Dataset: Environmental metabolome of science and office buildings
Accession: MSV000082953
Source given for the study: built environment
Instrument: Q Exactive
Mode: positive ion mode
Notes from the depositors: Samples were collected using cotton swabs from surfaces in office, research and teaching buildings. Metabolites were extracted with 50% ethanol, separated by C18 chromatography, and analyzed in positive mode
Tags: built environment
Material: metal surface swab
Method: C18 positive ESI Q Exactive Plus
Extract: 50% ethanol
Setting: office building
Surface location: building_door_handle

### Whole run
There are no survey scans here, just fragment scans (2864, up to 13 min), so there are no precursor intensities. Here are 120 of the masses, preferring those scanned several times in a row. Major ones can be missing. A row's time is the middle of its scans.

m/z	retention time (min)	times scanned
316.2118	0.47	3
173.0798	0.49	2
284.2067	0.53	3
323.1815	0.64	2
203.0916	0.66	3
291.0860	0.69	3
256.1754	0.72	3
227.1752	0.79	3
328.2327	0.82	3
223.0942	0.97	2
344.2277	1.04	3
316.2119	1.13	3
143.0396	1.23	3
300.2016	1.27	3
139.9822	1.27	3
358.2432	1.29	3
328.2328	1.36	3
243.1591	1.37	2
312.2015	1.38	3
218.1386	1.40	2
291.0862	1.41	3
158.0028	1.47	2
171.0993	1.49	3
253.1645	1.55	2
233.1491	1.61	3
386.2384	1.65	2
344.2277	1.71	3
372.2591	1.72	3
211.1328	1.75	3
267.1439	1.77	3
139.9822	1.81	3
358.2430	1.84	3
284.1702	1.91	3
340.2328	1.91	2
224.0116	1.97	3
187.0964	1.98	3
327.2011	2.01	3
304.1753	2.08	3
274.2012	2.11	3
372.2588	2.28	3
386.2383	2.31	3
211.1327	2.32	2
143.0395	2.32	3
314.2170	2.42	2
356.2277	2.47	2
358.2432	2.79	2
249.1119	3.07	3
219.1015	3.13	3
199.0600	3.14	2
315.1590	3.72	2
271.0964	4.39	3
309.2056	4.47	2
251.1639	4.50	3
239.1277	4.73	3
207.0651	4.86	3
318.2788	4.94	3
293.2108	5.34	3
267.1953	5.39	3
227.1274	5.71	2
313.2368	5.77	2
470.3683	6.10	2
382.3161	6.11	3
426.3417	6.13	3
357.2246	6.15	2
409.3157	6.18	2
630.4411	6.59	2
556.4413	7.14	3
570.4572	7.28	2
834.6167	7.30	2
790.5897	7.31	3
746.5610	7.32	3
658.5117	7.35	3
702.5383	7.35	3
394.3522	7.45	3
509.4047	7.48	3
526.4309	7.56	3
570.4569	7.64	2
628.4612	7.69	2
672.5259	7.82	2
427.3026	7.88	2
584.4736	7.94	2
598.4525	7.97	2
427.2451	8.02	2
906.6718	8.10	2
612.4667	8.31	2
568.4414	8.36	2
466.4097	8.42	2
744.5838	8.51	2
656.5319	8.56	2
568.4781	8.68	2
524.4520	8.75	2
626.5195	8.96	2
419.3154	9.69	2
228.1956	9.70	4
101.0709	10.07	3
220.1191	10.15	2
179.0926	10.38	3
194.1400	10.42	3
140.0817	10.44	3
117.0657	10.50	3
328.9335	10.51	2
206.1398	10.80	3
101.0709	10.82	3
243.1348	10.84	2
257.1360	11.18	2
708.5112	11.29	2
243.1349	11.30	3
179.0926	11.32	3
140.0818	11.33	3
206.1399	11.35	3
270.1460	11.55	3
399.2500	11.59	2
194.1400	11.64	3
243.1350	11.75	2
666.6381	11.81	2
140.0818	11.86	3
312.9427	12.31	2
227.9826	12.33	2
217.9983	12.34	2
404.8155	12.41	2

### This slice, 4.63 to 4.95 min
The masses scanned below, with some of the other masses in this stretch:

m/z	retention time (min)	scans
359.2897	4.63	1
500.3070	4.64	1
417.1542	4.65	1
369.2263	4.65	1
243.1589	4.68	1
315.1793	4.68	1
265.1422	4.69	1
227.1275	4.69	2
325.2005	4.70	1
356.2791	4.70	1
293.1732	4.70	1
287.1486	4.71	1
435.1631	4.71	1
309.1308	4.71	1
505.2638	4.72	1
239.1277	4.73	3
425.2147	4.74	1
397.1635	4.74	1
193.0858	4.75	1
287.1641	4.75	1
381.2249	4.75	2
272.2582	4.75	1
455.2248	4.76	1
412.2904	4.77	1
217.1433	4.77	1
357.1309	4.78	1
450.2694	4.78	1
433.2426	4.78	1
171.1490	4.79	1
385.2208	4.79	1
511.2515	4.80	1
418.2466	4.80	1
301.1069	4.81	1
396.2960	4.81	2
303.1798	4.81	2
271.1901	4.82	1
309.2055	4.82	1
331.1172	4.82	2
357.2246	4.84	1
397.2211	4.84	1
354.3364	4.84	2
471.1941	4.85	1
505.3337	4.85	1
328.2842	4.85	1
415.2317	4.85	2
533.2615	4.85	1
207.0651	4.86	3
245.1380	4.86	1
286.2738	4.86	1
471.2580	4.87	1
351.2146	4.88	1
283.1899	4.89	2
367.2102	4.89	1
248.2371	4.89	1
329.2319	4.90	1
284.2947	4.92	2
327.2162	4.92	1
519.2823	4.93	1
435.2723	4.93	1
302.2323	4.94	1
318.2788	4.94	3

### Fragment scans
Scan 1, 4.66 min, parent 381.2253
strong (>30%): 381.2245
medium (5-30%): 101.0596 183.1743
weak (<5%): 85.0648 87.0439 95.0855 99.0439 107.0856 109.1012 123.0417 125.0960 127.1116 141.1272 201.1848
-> Fragments with one fitting formula: 141.1272 C9H17O+, 127.1116 C8H15O+, 125.0960 C8H13O+, 109.1012 C8H13+, 107.0856 C8H11+, 101.0596 C5H9O2+, 99.0439 C5H7O2+, 95.0855 C7H11+, 87.0439 C4H7O2+, 85.0648 C5H9O+. Tentative formulas, best first: C19H34NaO6+, score 0.18.

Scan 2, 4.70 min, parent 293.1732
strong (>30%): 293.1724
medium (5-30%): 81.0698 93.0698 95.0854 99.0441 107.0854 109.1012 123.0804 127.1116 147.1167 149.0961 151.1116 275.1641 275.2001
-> Best ion formula, uncertain: C15H26NaO4+. May be an in-source fragment.
Annotated peaks: m/z 81.0698 C6H9+; m/z 93.0698 C7H9+; m/z 95.0854 C7H11+; m/z 99.0441 C5H7O2+; m/z 107.0854 C8H11+; m/z 109.1012 C8H13+; m/z 123.0804 C8H11O+; m/z 127.1116 C8H15O+; m/z 147.1167 C11H15+; m/z 149.0961 C10H13O+; m/z 151.1116 C10H15O+; m/z 293.1724 precursor

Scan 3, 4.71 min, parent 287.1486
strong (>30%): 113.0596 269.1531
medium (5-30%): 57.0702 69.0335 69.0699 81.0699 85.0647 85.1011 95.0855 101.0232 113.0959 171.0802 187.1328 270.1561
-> Best ion formula, uncertain: C14H23O6+.
Annotated peaks: m/z 57.0702 C4H9+; m/z 69.0335 C4H5O+; m/z 69.0699 C5H9+; m/z 81.0699 C6H9+; m/z 85.0647 C5H9O+; m/z 85.1011 C6H13+; m/z 95.0855 C7H11+; m/z 101.0232 C4H5O3+; m/z 113.0596 C6H9O2+; m/z 113.0959 C7H13O+; m/z 171.0802 C12H11O+; m/z 187.1328 C10H19O3+
Possible structures for C14H22O6 [M+H]+ (probability): C=C(C)C(=O)OCCOCCOCCOC(=O)C(=C)C: 44%; other: 56%

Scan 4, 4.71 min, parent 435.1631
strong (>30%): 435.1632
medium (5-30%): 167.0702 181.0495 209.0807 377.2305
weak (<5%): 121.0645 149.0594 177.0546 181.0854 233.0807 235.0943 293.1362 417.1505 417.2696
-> Fragments with one fitting formula: 167.0702 C9H11O3+, 121.0645 C8H9O+.

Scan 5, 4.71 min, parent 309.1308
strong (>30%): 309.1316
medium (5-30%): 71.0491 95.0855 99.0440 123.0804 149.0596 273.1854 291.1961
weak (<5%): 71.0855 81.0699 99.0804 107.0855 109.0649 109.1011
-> Tentatively C=C(C)C(=O)OCCOCCOCCOC(=O)C(=C)C (C14H22O6, [M+Na]+). This ion alone may not settle the call.
Annotated peaks: m/z 71.0491 C4H7O+; m/z 71.0855 C5H11+; m/z 81.0699 C6H9+; m/z 95.0855 C7H11+; m/z 99.0440 C5H7O2+; m/z 99.0804 C6H11O+; m/z 107.0855 C8H11+; m/z 109.0649 C7H9O+; m/z 109.1011 C8H13+; m/z 123.0804 C8H11O+; m/z 149.0596 C9H9O2+; m/z 309.1316 precursor

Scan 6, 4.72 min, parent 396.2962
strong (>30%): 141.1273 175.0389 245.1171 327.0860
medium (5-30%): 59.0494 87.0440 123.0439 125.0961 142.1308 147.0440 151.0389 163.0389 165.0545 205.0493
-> Fragments with one fitting formula: 141.1273 C9H17O+, 125.0961 C8H13O+, 123.0439 C7H7O2+, 87.0440 C4H7O2+, 59.0494 C3H7O+.

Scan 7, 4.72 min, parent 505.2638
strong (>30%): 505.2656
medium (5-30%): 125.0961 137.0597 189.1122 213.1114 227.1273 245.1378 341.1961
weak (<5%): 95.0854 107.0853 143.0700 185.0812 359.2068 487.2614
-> Likely formula C24H40O11 ([M+H]+, ion C24H41O11+). A better scan would help confirm this.
Annotated peaks: m/z 95.0854 C7H11+; m/z 107.0853 C8H11+; m/z 125.0961 C8H13O+; m/z 137.0597 C8H9O2+; m/z 143.0700 C7H11O3+; m/z 185.0812 C9H13O4+; m/z 189.1122 C9H17O4+; m/z 213.1114 C11H17O4+; m/z 227.1273 C12H19O4+; m/z 245.1378 C12H21O5+; m/z 341.1961 C18H29O6+; m/z 359.2068 C18H31O7+; m/z 505.2656 precursor

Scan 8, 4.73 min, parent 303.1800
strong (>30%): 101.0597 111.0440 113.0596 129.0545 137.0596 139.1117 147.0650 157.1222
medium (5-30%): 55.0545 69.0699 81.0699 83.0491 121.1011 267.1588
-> The ion is C15H27O6+.
Annotated peaks: m/z 55.0545 C4H7+; m/z 69.0699 C5H9+; m/z 81.0699 C6H9+; m/z 83.0491 C5H7O+; m/z 101.0597 C5H9O2+; m/z 111.0440 C6H7O2+; m/z 113.0596 C6H9O2+; m/z 121.1011 C9H13+; m/z 129.0545 C6H9O3+; m/z 137.0596 C8H9O2+; m/z 139.1117 C9H15O+; m/z 147.0650 C6H11O4+; m/z 157.1222 C9H17O2+; m/z 267.1588 C15H23O4+ loss of 2 H2O

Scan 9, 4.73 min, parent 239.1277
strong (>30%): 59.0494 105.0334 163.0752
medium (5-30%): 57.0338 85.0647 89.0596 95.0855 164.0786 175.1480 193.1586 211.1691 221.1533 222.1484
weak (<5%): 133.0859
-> Likely formula C13H18O4 ([M+H]+, ion C13H19O4+). Class: Benzene and substituted derivatives.
Annotated peaks: m/z 57.0338 C3H5O+; m/z 59.0494 C3H7O+; m/z 85.0647 C5H9O+; m/z 89.0596 C4H9O2+; m/z 95.0855 C7H11+; m/z 105.0334 C7H5O+; m/z 133.0859 C6H13O3+; m/z 163.0752 C10H11O2+ loss of C3H8O2
Possible structures for C13H18O4 [M+H]+ (probability): 1-(2-hydroxypropoxy)propan-2-yl benzoate, CC(O)COCC(C)OC(=O)c1ccccc1: 10%; other: 90%

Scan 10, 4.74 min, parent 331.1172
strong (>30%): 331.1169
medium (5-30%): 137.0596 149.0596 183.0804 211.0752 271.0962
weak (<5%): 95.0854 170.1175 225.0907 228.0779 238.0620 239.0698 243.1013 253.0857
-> Likely formula C18H18O6 ([M+H]+, ion C18H19O6+).
Annotated peaks: m/z 95.0854 C7H11+; m/z 137.0596 C8H9O2+; m/z 149.0596 C9H9O2+; m/z 183.0804 C13H11O+; m/z 211.0752 C14H11O2+; m/z 225.0907 C15H13O2+; m/z 228.0779 C14H12O3+•; m/z 238.0620 C15H10O3+•; m/z 239.0698 C15H11O3+ loss of C3H8O3; m/z 243.1013 C15H15O3+ loss of C3H4O3; m/z 253.0857 C16H13O3+ loss of C2H6O3; m/z 271.0962 C16H15O4+ loss of C2H4O2; m/z 331.1169 precursor

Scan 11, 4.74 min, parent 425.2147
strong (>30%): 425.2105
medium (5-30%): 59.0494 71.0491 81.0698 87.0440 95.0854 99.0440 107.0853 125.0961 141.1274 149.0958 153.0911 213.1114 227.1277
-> Fragments with one fitting formula: 153.0911 C9H13O2+, 149.0958 C10H13O+, 141.1274 C9H17O+, 125.0961 C8H13O+, 107.0853 C8H11+, 99.0440 C5H7O2+, 95.0854 C7H11+, 87.0440 C4H7O2+, 81.0698 C6H9+, 71.0491 C4H7O+, 59.0494 C3H7O+. Tentative formulas, best first: C20H34NaO8+, score 0.14.

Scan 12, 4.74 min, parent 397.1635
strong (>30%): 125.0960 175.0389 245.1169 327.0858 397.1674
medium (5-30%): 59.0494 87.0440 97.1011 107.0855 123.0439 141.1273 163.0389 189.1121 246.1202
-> Tentative formulas, best first: C23H25O6+, score 0.59. Assuming C23H25O6+: fragments: 327.0858 C18H15O6+, 245.1169 C15H17O3+, 189.1121 C9H17O4+, 175.0389 C10H7O3+, 163.0389 C9H7O3+, 141.1273 C9H17O+, 125.0960 C8H13O+, 123.0439 C7H7O2+, 107.0855 C8H11+, 97.1011 C7H13+, 87.0440 C4H7O2+, 59.0494 C3H7O+.

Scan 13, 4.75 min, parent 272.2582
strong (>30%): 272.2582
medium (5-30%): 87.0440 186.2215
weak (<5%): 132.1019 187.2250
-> [M]+ of C16H34NO2; probably 3-carboxypropyl-decyl-dimethylazanium, CCCCCCCCCC[N+](C)(C)CCCC(=O)O or a near isomer. Class: Fatty Acyls.
Annotated peaks: m/z 87.0440 C4H7O2+; m/z 132.1019 C6H14NO2+; m/z 186.2215 C12H28N+ loss of C4H6O2; m/z 272.2582 precursor

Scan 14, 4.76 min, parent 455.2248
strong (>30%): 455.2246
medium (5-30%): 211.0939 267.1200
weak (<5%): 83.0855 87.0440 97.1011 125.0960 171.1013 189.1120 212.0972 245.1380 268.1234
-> Best ion formula, uncertain: C21H36NaO9+.
Annotated peaks: m/z 83.0855 C6H11+; m/z 87.0440 C4H7O2+; m/z 97.1011 C7H13+; m/z 125.0960 C8H13O+; m/z 171.1013 C9H15O3+; m/z 189.1120 C9H17O4+; m/z 211.0939 C9H16NaO4+; m/z 245.1380 C12H21O5+; m/z 267.1200 C12H20NaO5+; m/z 455.2246 precursor

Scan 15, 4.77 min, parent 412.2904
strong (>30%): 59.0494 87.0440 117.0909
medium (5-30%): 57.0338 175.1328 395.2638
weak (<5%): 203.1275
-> Best ion formula, uncertain: C19H42NO8+.
Annotated peaks: m/z 57.0338 C3H5O+; m/z 59.0494 C3H7O+; m/z 87.0440 C4H7O2+; m/z 117.0909 C6H13O2+; m/z 175.1328 C9H19O3+; m/z 203.1275 C10H19O4+; m/z 395.2638 C19H39O8+ loss of NH3
Possible structures for C19H38O8 [M+NH4]+ (probability): CC(COC(C)COC(C)COC(C)COC(C)COC(C)CO)OC=O (in silico): 10%; CC(O)COC(C)COC(C)COC(C)COC(C)COC(C)COC=O (in silico): 6%; other: 84%

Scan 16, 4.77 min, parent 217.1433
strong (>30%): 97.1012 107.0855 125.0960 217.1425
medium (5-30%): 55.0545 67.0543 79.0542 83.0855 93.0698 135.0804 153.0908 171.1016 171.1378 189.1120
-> Tentatively azelaic acid monoethyl ester, CCOC(=O)CCCCCCCC(=O)O (C11H20O4, [M+H]+).
Annotated peaks: m/z 55.0545 C4H7+; m/z 67.0543 C5H7+; m/z 79.0542 C6H7+; m/z 83.0855 C6H11+; m/z 93.0698 C7H9+; m/z 97.1012 C7H13+; m/z 107.0855 C8H11+; m/z 125.0960 C8H13O+ loss of C3H8O3; m/z 135.0804 C9H11O+; m/z 153.0908 C9H13O2+; m/z 171.1016 C9H15O3+ loss of C2H6O; m/z 171.1378 C10H19O2+ loss of CH2O2; m/z 189.1120 C9H17O4+ loss of C2H4; m/z 217.1425 precursor
Possible structures for C11H20O4 [M+H]+ (probability): azelaic acid monoethyl ester, CCOC(=O)CCCCCCCC(=O)O: 54%; Undecanedioic acid, O=C(O)CCCCCCCCCC(=O)O: 3%; other: 43%

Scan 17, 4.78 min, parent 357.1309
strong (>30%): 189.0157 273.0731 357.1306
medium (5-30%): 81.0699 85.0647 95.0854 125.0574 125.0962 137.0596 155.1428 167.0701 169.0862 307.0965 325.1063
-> Best ion formula, uncertain: C18H22NaO6+.
Annotated peaks: m/z 81.0699 C6H9+; m/z 85.0647 C5H9O+; m/z 95.0854 C7H11+; m/z 125.0574 C5H10NaO2+; m/z 125.0962 C8H13O+; m/z 137.0596 C8H9O2+; m/z 155.1428 C10H19O+; m/z 167.0701 C9H11O3+; m/z 169.0862 C9H13O3+; m/z 189.0157 C8H6NaO4+; m/z 273.0731 C13H14NaO5+ loss of C5H8O; m/z 357.1306 precursor

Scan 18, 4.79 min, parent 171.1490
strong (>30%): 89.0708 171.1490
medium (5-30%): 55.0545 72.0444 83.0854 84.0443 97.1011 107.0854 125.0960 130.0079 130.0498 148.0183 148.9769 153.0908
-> Likely formula C9H18N2O ([M+H]+, ion C9H19N2O+).
Annotated peaks: m/z 55.0545 C4H7+; m/z 72.0444 C3H6NO+ loss of C6H13N; m/z 83.0854 C6H11+ loss of C3H8N2O; m/z 84.0443 C4H6NO+ loss of C5H13N; m/z 89.0708 C3H9N2O+ loss of C6H10; m/z 97.1011 C7H13+ loss of C2H6N2O; m/z 107.0854 C8H11+; m/z 125.0960 C8H13O+ loss of CH6N2; m/z 171.1490 precursor
Possible structures for C9H18N2O [M+H]+ (probability): 3-Cyclohexyl-1,1-dimethylurea, CN(C)C(=O)NC1CCCCC1: 14%; other: 86%

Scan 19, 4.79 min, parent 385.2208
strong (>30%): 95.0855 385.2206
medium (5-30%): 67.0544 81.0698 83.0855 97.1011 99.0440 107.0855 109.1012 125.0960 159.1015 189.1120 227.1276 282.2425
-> Best ion formula, uncertain: C20H33O7+. This ion alone may not settle the call.
Annotated peaks: m/z 67.0544 C5H7+; m/z 81.0698 C6H9+; m/z 83.0855 C6H11+; m/z 95.0855 C7H11+; m/z 97.1011 C7H13+; m/z 99.0440 C5H7O2+; m/z 107.0855 C8H11+; m/z 109.1012 C8H13+; m/z 125.0960 C8H13O+; m/z 159.1015 C8H15O3+; m/z 189.1120 C9H17O4+; m/z 227.1276 C12H19O4+; m/z 385.2206 precursor

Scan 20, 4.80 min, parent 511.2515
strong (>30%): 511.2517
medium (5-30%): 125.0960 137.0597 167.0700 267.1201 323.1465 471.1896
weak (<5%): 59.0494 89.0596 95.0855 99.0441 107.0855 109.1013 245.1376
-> Best ion formula, uncertain: C24H40NaO10+.
Annotated peaks: m/z 59.0494 C3H7O+; m/z 89.0596 C4H9O2+; m/z 95.0855 C7H11+; m/z 99.0441 C5H7O2+; m/z 107.0855 C8H11+; m/z 109.1013 C8H13+; m/z 125.0960 C8H13O+; m/z 137.0597 C8H9O2+; m/z 167.0700 C9H11O3+; m/z 245.1376 C12H21O5+; m/z 267.1201 C12H20NaO5+; m/z 323.1465 C15H24NaO6+; m/z 511.2517 precursor

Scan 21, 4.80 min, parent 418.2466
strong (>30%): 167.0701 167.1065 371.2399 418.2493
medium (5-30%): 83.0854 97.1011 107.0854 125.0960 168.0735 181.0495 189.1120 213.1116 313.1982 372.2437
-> Fragments with one fitting formula: 167.1065 C10H15O2+, 125.0960 C8H13O+, 107.0854 C8H11+, 97.1011 C7H13+, 83.0854 C6H11+.

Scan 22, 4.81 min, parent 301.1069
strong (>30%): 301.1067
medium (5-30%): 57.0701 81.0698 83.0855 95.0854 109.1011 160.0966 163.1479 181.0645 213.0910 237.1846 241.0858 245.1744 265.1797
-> Best ion formula, uncertain: C17H17O5+. A better scan would help confirm this.
Annotated peaks: m/z 57.0701 C4H9+; m/z 81.0698 C6H9+; m/z 83.0855 C6H11+; m/z 95.0854 C7H11+; m/z 181.0645 C13H9O+; m/z 213.0910 C14H13O2+ loss of C3H4O3; m/z 241.0858 C15H13O3+ loss of C2H4O2; m/z 301.1067 precursor

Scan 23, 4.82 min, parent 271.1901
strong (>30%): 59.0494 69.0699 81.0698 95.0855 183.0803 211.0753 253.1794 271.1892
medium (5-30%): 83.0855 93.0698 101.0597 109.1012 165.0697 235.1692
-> The ion is C15H27O4+.
Annotated peaks: m/z 59.0494 C3H7O+; m/z 69.0699 C5H9+; m/z 81.0698 C6H9+; m/z 83.0855 C6H11+; m/z 93.0698 C7H9+; m/z 95.0855 C7H11+; m/z 101.0597 C5H9O2+; m/z 109.1012 C8H13+; m/z 235.1692 C15H23O2+ loss of 2 H2O; m/z 253.1794 C15H25O3+ loss of H2O; m/z 271.1892 precursor

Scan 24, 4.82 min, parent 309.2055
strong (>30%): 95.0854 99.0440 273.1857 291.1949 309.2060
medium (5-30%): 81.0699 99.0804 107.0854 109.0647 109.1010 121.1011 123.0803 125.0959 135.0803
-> The ion is C18H29O4+.
Annotated peaks: m/z 81.0699 C6H9+; m/z 95.0854 C7H11+; m/z 99.0440 C5H7O2+; m/z 99.0804 C6H11O+; m/z 107.0854 C8H11+; m/z 109.0647 C7H9O+; m/z 109.1010 C8H13+; m/z 121.1011 C9H13+; m/z 123.0803 C8H11O+; m/z 125.0959 C8H13O+; m/z 135.0803 C9H11O+; m/z 291.1949 C18H27O3+ loss of H2O; m/z 309.2060 precursor

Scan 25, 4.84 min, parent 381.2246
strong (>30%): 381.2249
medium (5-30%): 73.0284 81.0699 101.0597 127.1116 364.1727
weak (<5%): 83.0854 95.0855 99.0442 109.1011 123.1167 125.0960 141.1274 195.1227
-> Fragments with one fitting formula: 141.1274 C9H17O+, 127.1116 C8H15O+, 125.0960 C8H13O+, 123.1167 C9H15+, 109.1011 C8H13+, 101.0597 C5H9O2+, 99.0442 C5H7O2+, 95.0855 C7H11+, 83.0854 C6H11+, 81.0699 C6H9+, 73.0284 C3H5O2+. Tentative formulas, best first: C19H34NaO6+, score 0.38.

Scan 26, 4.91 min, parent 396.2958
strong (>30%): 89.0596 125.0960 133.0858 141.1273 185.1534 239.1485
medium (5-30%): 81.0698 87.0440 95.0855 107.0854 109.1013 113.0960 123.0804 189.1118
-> Best ion formula, uncertain: C19H42NO7+. This spectrum alone may not be enough to confirm it.
Annotated peaks: m/z 81.0698 C6H9+; m/z 87.0440 C4H7O2+; m/z 89.0596 C4H9O2+; m/z 95.0855 C7H11+; m/z 107.0854 C8H11+; m/z 109.1013 C8H13+; m/z 113.0960 C7H13O+; m/z 123.0804 C8H11O+; m/z 125.0960 C8H13O+; m/z 133.0858 C6H13O3+; m/z 141.1273 C9H17O+; m/z 185.1534 C11H21O2+; m/z 189.1118 C9H17O4+; m/z 239.1485 C10H23O6+

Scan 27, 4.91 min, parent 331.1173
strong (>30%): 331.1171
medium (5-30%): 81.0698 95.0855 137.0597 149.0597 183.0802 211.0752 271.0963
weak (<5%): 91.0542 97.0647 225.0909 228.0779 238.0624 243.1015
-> Likely formula C18H18O6 ([M+H]+, ion C18H19O6+).
Annotated peaks: m/z 81.0698 C6H9+; m/z 91.0542 C7H7+; m/z 95.0855 C7H11+; m/z 97.0647 C6H9O+; m/z 137.0597 C8H9O2+; m/z 149.0597 C9H9O2+; m/z 183.0802 C13H11O+; m/z 211.0752 C14H11O2+; m/z 225.0909 C15H13O2+; m/z 228.0779 C14H12O3+•; m/z 238.0624 C15H10O3+•; m/z 243.1015 C15H15O3+ loss of C3H4O3; m/z 271.0963 C16H15O4+ loss of C2H4O2; m/z 331.1171 precursor
Possible structures for C18H18O6 [M+H]+ (probability): COc1cc(C(C=O)=Cc2cc(OC)c(O)c(OC)c2)ccc1O (in silico): 8%; Dehydrodiveratraldehyde, COc1cc(C=O)cc(-c2cc(C=O)cc(OC)c2OC)c1OC: 3%; other: 89%

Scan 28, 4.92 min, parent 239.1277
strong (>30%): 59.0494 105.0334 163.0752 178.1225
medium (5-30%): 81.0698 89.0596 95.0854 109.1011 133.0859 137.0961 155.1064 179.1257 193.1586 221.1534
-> Likely formula C13H18O4 ([M+H]+, ion C13H19O4+). Class: Benzene and substituted derivatives.
Annotated peaks: m/z 59.0494 C3H7O+; m/z 81.0698 C6H9+; m/z 89.0596 C4H9O2+; m/z 95.0854 C7H11+; m/z 105.0334 C7H5O+; m/z 109.1011 C8H13+; m/z 133.0859 C6H13O3+; m/z 137.0961 C9H13O+; m/z 155.1064 C9H15O2+ loss of C4H4O2; m/z 163.0752 C10H11O2+ loss of C3H8O2

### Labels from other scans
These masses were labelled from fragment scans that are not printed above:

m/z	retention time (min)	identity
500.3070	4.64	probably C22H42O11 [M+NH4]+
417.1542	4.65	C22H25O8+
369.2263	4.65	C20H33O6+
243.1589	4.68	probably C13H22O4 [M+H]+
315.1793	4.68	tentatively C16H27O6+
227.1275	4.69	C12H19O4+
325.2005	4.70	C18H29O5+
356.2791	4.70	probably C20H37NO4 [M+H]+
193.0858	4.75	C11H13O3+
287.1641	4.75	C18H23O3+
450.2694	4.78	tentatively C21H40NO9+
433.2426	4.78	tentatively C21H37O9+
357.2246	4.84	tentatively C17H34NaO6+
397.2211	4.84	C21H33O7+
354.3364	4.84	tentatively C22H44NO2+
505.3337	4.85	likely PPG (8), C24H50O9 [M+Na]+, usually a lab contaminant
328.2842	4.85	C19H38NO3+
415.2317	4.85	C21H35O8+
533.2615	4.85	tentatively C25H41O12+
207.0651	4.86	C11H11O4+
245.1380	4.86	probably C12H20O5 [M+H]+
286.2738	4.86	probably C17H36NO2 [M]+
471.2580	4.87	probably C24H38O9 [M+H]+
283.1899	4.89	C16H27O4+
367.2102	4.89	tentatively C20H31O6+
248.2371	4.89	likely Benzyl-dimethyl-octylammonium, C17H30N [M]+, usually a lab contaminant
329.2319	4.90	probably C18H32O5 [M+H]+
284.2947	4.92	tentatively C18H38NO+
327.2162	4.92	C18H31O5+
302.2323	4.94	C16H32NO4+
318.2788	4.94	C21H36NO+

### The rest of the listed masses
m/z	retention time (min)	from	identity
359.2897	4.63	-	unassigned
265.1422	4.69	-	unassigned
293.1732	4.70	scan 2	tentatively C15H26NaO4+
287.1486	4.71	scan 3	tentatively C14H23O6+
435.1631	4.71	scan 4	unassigned
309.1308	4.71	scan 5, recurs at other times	tentatively C=C(C)C(=O)OCCOCCOCCOC(=O)C(=C)C, C14H22O6 [M+Na]+, usually a lab contaminant (perhaps background, or a peak's tail)
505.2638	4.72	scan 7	probably C24H40O11 [M+H]+
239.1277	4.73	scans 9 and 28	probably C13H18O4 [M+H]+
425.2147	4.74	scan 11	unassigned
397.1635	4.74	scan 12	unassigned
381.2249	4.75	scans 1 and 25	unassigned
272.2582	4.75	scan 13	likely 3-carboxypropyl-decyl-dimethylazanium or an isomer, C16H34NO2 [M]+, usually a lab contaminant
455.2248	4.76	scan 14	tentatively C21H36NaO9+
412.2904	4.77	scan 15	tentatively C19H42NO8+
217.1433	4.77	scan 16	tentatively azelaic acid monoethyl ester, C11H20O4 [M+H]+
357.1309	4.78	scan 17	tentatively C18H22NaO6+
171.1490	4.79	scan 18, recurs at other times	probably C9H18N2O [M+H]+ (perhaps background, or a peak's tail)
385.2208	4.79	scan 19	tentatively C20H33O7+
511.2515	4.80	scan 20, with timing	probably [2M+Na]+ of the molecule that gives 245.1380 (C12H20O5)
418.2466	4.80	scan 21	unassigned
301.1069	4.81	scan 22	tentatively C17H17O5+
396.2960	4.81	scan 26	tentatively C19H42NO7+
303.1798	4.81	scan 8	C15H27O6+
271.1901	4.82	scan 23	C15H27O4+
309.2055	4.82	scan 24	C18H29O4+
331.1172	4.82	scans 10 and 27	probably C18H18O6 [M+H]+
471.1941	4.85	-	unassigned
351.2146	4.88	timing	probably [M+Na]+ of the molecule that gives 329.2319 (C18H32O5)
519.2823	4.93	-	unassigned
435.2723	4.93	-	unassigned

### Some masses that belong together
- At 4.86 min, 2 masses probably come from one molecule, C12H20O5: 245.1380 [M+H]+ and 511.2515 [2M+Na]+.
- At 4.90 min, 2 masses probably come from one molecule, C18H32O5: 329.2319 [M+H]+ and 351.2146 [M+Na]+.